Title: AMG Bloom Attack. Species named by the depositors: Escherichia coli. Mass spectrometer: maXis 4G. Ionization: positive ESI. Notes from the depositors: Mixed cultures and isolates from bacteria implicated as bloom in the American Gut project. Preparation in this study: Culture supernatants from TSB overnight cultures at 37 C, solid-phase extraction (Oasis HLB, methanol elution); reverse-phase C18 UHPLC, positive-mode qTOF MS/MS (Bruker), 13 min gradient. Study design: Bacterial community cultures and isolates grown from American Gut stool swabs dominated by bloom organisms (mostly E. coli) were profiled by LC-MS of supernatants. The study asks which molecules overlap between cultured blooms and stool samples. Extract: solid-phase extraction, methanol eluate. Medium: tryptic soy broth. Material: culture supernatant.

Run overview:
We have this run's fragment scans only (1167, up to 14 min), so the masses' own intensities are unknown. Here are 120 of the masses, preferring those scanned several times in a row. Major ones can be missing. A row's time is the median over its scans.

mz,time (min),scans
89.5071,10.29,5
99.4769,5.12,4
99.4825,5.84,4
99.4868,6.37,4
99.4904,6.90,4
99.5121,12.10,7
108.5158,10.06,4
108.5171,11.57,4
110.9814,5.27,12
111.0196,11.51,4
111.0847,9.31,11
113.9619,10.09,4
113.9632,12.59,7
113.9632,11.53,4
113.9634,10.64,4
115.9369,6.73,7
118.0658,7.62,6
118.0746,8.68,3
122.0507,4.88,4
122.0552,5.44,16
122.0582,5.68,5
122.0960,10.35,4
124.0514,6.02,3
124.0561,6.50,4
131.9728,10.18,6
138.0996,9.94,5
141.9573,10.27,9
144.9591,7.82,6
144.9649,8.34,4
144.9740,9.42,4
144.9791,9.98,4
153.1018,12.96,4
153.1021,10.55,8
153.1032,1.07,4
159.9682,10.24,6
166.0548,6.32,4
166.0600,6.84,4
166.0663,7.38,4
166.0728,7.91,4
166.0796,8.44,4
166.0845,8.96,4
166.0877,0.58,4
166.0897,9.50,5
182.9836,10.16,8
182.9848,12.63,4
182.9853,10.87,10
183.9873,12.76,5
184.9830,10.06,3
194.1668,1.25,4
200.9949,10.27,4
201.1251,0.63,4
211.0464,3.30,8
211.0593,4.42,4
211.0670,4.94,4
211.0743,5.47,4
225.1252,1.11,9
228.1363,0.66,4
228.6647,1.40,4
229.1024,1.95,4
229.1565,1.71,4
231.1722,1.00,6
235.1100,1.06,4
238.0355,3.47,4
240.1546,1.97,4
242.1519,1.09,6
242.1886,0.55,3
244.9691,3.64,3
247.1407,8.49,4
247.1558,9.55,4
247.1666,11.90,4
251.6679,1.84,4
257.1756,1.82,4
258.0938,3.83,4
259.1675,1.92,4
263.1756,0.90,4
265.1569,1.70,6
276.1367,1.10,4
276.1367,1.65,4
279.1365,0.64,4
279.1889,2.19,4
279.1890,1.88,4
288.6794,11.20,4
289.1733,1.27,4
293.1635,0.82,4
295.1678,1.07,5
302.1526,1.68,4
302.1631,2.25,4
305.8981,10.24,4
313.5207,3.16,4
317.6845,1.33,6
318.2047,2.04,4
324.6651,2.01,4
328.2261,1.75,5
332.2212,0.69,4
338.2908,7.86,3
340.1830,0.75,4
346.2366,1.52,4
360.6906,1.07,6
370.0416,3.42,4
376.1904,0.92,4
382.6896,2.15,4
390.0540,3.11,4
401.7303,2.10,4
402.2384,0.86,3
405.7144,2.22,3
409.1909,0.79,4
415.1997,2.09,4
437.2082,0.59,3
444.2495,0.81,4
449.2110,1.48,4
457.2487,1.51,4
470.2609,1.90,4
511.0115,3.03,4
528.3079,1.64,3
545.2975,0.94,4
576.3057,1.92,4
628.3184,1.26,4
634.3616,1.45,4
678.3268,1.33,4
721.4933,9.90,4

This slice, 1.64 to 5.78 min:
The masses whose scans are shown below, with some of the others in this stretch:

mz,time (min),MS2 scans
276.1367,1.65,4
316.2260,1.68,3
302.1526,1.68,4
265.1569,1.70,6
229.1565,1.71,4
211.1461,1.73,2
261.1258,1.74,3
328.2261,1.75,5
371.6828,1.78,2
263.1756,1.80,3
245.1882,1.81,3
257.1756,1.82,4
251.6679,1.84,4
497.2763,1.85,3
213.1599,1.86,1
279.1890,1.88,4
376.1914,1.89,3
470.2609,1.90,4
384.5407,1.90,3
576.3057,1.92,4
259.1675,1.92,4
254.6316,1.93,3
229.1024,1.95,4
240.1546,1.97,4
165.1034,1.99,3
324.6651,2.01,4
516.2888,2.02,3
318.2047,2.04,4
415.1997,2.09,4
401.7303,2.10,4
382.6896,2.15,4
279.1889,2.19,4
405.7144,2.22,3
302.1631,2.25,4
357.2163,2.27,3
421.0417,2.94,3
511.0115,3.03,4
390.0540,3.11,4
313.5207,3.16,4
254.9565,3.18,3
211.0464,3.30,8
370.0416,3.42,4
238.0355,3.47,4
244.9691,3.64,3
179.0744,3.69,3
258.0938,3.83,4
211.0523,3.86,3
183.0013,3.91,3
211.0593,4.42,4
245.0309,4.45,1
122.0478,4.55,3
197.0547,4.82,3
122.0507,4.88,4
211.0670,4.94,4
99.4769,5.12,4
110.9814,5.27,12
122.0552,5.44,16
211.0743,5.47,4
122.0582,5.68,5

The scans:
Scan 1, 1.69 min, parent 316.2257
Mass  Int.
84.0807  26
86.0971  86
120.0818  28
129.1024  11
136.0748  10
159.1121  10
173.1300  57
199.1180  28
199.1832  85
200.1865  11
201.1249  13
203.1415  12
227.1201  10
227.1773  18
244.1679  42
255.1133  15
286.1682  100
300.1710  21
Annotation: Ion C15H30N3O4+, likely [M+H]+ of C15H29N3O4; structure open.

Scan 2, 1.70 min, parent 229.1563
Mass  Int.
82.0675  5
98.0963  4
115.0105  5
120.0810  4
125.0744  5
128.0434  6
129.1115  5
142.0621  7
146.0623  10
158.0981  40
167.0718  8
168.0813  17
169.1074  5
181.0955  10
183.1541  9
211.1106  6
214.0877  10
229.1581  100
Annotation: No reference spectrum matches. No formula scored well. Low-mass fragments fit 98.0963 C6H12N+.

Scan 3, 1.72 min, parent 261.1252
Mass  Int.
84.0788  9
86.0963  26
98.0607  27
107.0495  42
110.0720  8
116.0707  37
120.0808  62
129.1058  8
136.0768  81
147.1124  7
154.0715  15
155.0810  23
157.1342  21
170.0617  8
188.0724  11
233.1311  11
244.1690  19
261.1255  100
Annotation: Likely cyclo(tyrosyl-prolyl), O=C1NC(Cc2ccc(O)cc2)C(=O)N2CCCC12 or a close isomer (C14H16N2O3, [M+H]+). Estimated probability 0.85. Likely class: Carboxylic acids and derivatives.
Peak assignments: 86.0963: C5H12N+; 98.0607: C5H8NO+; 107.0495: C7H7O+; 116.0707: C5H10NO2+; 120.0808: C8H10N+; 136.0768: C8H10NO+; 155.0810: C7H11N2O2+; 261.1255: precursor

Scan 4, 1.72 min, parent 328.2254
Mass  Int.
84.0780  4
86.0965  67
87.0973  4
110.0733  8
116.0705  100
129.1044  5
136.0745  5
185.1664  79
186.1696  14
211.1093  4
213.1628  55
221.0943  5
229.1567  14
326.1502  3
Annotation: Ion C16H30N3O4+, likely [M+H]+ of C16H29N3O4; structure open. This scan alone may not settle the call. Estimated probability 0.90.
Peak assignments: 86.0965: C5H12N+; 116.0705: C5H10NO2+; 136.0745: C8H10NO+
Chance of each structure for C16H29N3O4 [M+H]+: Ile-Val-Pro, CCC(C)C(N)C(=O)NC(C(=O)N1CCCC1C(=O)O)C(C)C (0.06); Leu-Val-Pro, CC(C)CC(N)C(=O)NC(C(=O)N1CCCC1C(=O)O)C(C)C (0.04); something else (0.90)

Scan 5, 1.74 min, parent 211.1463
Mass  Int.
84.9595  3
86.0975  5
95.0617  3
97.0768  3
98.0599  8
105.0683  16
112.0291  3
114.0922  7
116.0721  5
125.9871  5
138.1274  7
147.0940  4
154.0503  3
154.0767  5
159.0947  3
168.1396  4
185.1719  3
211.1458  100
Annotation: Ion formula probably C11H19N2O2+. This scan alone may not settle the call.

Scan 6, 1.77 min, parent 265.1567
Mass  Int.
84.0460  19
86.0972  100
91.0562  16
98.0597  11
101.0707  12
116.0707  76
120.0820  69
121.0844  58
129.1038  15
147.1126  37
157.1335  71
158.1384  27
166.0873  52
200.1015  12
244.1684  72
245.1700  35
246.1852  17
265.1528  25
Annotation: Ion C14H21N2O3+, likely [M+H]+ of C14H20N2O3; structure open. Estimated probability 0.84. Likely class: Carboxylic acids and derivatives. This scan alone may not settle the call.
Peak assignments: 86.0972: C5H12N+; 98.0597: C5H8NO+; 101.0707: C4H9N2O+; 116.0707: C5H10NO2+; 120.0820: C8H10N+; 121.0844: C5H13O3+; 147.1126: C6H15N2O2+; 157.1335: C8H17N2O+; 166.0873: C9H12NO2+ (loss of C5H9NO); 265.1528: precursor

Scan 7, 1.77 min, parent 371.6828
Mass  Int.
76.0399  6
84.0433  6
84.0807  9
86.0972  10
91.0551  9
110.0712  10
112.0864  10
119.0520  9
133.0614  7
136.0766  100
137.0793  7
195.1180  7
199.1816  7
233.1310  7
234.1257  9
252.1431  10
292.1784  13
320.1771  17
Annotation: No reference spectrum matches. No formula scored well. Low-mass fragments fit 86.0972 C5H12N+, 84.0807 C5H10N+, 76.0399 C2H6NO2+.

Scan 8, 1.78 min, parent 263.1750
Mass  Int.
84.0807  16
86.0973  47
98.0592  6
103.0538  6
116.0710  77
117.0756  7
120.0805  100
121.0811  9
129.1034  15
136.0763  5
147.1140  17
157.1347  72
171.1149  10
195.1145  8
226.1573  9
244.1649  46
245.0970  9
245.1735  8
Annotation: Ion formula probably C15H23N2O2+. This scan alone may not settle the call. Estimated probability 0.66.
Peak assignments: 84.0807: C5H10N+; 86.0973: C5H12N+; 98.0592: C5H8NO+; 103.0538: C8H7+; 116.0710: C5H10NO2+; 120.0805: C8H10N+; 129.1034: C6H13N2O+; 136.0763: C8H10NO+; 147.1140: C6H15N2O2+; 157.1347: C8H17N2O+; 171.1149: C13H15+ (loss of C2H8N2O2)

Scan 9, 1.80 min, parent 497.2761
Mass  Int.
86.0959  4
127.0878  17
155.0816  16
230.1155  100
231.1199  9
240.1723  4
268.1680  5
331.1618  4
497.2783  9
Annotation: Tentatively CCC(C)C(NC(=O)C1CCCN1C(=O)CN)C(=O)N1CCCC1C(=O)NC(CC(N)=O)C(=O)O or a related isomer (C22H36N6O7, [M+H]+). Estimated probability 0.52. Likely class: Polypeptides.
Peak assignments: 86.0959: C5H12N+; 127.0878: C6H11N2O+; 155.0816: C7H11N2O2+; 268.1680: C18H22NO+

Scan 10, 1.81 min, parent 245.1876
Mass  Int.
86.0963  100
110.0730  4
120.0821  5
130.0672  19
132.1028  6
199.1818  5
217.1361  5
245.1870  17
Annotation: Likely H-Ile-Leu-OH, CCC(C)C(N)C(=O)NC(CC(C)C)C(=O)O or a close isomer (C12H24N2O3, [M+H]+). Estimated probability 0.77. Likely class: Carboxylic acids and derivatives.
Peak assignments: 86.0963: C5H12N+; 120.0821: C8H10N+; 132.1028: C6H14NO2+; 199.1818: C11H23N2O+ (loss of CH2O2); 245.1870: precursor

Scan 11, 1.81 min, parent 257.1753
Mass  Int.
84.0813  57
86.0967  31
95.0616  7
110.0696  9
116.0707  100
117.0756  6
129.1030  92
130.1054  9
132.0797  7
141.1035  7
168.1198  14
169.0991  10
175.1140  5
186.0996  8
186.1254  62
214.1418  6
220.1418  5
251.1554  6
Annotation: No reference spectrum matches. No formula scored well. Low-mass fragments fit 95.0616 C5H7N2+, 86.0967 C5H12N+, 84.0813 C5H10N+.

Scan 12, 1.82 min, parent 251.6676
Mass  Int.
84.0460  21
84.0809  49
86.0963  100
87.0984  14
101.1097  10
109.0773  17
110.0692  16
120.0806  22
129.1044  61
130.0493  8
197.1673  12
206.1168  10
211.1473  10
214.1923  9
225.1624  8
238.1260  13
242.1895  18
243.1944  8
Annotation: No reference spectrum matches. No formula scored well.

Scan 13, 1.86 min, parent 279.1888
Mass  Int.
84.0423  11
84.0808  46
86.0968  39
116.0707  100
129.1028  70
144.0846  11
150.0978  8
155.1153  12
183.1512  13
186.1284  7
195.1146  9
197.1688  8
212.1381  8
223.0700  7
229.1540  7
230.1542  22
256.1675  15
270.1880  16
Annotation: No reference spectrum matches. No formula scored well. Low-mass fragments fit 116.0707 C5H10NO2+, 86.0968 C5H12N+, 84.0808 C5H10N+.

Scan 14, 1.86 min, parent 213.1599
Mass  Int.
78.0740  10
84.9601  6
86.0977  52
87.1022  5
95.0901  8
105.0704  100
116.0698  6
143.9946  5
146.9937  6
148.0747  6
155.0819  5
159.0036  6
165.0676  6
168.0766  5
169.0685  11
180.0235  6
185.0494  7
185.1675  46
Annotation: Ion formula probably C11H21N2O2+. This scan alone may not settle the call. Estimated probability 0.90.
Peak assignments: 86.0977: C5H12N+; 105.0704: C8H9+; 116.0698: C5H10NO2+ (loss of C6H11N); 155.0819: C7H11N2O2+ (loss of C4H10)

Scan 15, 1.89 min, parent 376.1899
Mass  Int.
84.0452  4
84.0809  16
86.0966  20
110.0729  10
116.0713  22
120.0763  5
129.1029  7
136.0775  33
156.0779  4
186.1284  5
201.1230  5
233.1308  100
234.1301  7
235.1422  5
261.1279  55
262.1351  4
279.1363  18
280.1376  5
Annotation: Tentatively Pro-Tyr-Pro, O=C(NC(Cc1ccc(O)cc1)C(=O)N1CCCC1C(=O)O)C1CCCN1 or a related isomer (C19H25N3O5, [M+H]+). Estimated probability 0.57.
Peak assignments: 84.0809: C5H10N+; 86.0966: C5H12N+; 116.0713: C5H10NO2+; 120.0763: C3H10N3O2+; 129.1029: C6H13N2O+; 186.1284: C13H16N+; 201.1230: C9H17N2O3+; 233.1308: C18H17+; 235.1422: C13H19N2O2+; 262.1351: C17H16N3+

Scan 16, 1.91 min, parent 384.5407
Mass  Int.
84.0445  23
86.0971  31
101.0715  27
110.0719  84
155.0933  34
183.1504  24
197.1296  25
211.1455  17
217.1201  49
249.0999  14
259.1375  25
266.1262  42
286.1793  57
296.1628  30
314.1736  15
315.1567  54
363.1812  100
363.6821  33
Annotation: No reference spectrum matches. No formula scored well. Low-mass fragments fit 101.0715 C4H9N2O+, 86.0971 C5H12N+, 84.0445 C4H6NO+.

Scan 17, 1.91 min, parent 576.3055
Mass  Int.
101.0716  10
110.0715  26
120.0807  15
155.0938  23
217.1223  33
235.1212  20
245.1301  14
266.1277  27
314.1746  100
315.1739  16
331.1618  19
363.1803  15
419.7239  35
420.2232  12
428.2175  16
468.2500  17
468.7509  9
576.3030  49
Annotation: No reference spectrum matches. No formula scored well. Low-mass fragments fit 120.0807 C8H10N+, 101.0716 C4H9N2O+.

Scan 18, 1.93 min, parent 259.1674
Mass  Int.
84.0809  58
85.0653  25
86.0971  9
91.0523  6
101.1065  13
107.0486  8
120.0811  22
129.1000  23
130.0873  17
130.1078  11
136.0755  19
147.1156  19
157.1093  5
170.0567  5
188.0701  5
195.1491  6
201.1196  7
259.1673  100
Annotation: Ion C12H23N2O4+, likely [M+H]+ of C12H22N2O4; structure open. Estimated probability 0.88. Likely class: Carboxylic acids and derivatives.
Peak assignments: 84.0809: C5H10N+; 85.0653: C5H9O+; 86.0971: C5H12N+; 101.1065: C5H13N2+; 107.0486: C7H7O+; 120.0811: C8H10N+; 130.0873: C6H12NO2+; 136.0755: C8H10NO+; 147.1156: C11H15+; 195.1491: C11H19N2O+ (loss of CH2O2 + H2O); 259.1673: precursor
Chance of each structure for C12H22N2O4 [M+H]+: CC(=O)CCCC(=O)NC(CCCCN)C(=O)O (in silico) (0.12); something else (0.88)

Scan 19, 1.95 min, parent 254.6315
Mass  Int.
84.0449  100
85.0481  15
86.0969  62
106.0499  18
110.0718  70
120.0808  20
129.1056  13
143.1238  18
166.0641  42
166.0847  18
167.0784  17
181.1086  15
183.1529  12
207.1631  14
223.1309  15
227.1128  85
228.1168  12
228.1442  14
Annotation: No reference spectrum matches. No formula scored well.

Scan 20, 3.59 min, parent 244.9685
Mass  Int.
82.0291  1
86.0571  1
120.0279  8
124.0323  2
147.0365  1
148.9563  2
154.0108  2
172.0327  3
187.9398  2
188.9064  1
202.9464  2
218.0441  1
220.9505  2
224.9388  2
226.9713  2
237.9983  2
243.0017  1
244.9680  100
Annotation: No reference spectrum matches. No formula scored well. Precursor loses C4H8 to 188.9064.

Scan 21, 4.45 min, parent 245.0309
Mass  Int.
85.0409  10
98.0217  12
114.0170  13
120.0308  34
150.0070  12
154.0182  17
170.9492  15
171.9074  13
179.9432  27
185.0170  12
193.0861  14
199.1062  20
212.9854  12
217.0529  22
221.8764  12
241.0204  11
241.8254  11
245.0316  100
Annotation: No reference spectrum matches. No formula scored well. Low-mass fragments fit 114.0170 C4H4NO3+, 85.0409 C3H5N2O+.

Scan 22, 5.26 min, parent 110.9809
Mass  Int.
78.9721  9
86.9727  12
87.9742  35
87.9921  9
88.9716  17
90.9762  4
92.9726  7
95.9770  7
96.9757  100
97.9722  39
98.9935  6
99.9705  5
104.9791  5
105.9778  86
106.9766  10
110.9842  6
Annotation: Reads as inorganic or metal-containing ion. Estimated probability 0.80.

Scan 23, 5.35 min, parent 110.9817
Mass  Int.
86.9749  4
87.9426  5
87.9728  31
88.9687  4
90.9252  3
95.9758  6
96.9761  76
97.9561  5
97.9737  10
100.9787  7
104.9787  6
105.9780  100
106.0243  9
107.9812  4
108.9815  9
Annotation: Reads as inorganic or metal-containing ion. Estimated probability 0.80.

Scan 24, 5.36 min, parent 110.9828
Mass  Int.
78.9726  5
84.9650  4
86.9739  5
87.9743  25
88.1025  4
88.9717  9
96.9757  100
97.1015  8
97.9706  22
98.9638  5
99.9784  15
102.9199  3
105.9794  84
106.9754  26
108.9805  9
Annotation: Reads as inorganic or metal-containing ion. Estimated probability 0.80.

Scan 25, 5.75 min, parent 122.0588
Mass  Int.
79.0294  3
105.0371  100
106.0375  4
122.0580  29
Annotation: Ion formula probably C7H8NO+. This scan alone may not settle the call. Some main peaks are unassigned, so the spectrum may be mixed.

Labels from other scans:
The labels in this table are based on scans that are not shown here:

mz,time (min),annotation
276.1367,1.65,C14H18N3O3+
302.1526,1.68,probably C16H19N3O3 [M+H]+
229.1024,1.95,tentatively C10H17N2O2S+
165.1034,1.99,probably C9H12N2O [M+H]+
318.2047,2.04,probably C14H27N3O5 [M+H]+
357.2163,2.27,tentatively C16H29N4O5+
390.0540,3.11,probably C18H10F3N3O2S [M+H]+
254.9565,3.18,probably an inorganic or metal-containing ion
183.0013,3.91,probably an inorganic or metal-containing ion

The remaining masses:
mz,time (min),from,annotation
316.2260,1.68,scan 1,probably C15H29N3O4 [M+H]+
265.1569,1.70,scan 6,probably C14H20N2O3 [M+H]+
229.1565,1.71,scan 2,no label
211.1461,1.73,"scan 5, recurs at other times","tentatively C11H19N2O2+ (perhaps background, or a peak's tail)"
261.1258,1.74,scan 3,"likely cyclo(tyrosyl-prolyl) or an isomer, C14H16N2O3 [M+H]+"
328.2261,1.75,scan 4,probably C16H29N3O4 [M+H]+
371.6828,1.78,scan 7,no label
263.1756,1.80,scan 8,tentatively C15H23N2O2+
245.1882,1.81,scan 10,"likely H-Ile-Leu-OH or an isomer, C12H24N2O3 [M+H]+"
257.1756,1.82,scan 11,no label
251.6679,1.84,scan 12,no label
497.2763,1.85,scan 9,"tentatively CCC(C)C(NC(=O)C1CCCN1C(=O)CN)C(=O)N1CCCC1C(=O)NC(CC(N)=O)C(=O)O or an isomer, C22H36N6O7 [M+H]+"
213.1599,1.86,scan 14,tentatively C11H21N2O2+
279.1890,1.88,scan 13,no label
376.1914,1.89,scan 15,"tentatively Pro-Tyr-Pro or an isomer, C19H25N3O5 [M+H]+"
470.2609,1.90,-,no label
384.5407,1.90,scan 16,no label
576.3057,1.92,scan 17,no label
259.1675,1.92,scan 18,probably C12H22N2O4 [M+H]+
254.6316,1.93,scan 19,no label
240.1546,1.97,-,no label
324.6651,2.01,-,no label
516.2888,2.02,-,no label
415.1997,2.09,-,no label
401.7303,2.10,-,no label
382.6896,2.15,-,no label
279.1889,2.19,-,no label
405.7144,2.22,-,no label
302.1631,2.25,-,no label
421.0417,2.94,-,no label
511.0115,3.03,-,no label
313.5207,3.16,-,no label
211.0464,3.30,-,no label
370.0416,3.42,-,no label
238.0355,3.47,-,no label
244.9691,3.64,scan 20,no label
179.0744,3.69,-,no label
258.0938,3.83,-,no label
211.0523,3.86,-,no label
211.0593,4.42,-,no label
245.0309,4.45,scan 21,no label
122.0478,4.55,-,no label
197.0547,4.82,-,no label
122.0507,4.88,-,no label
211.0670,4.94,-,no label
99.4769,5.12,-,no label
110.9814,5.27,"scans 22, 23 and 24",probably an inorganic or metal-containing ion
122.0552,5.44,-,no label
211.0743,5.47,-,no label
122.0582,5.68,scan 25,tentatively C7H8NO+ (the spectrum may be mixed)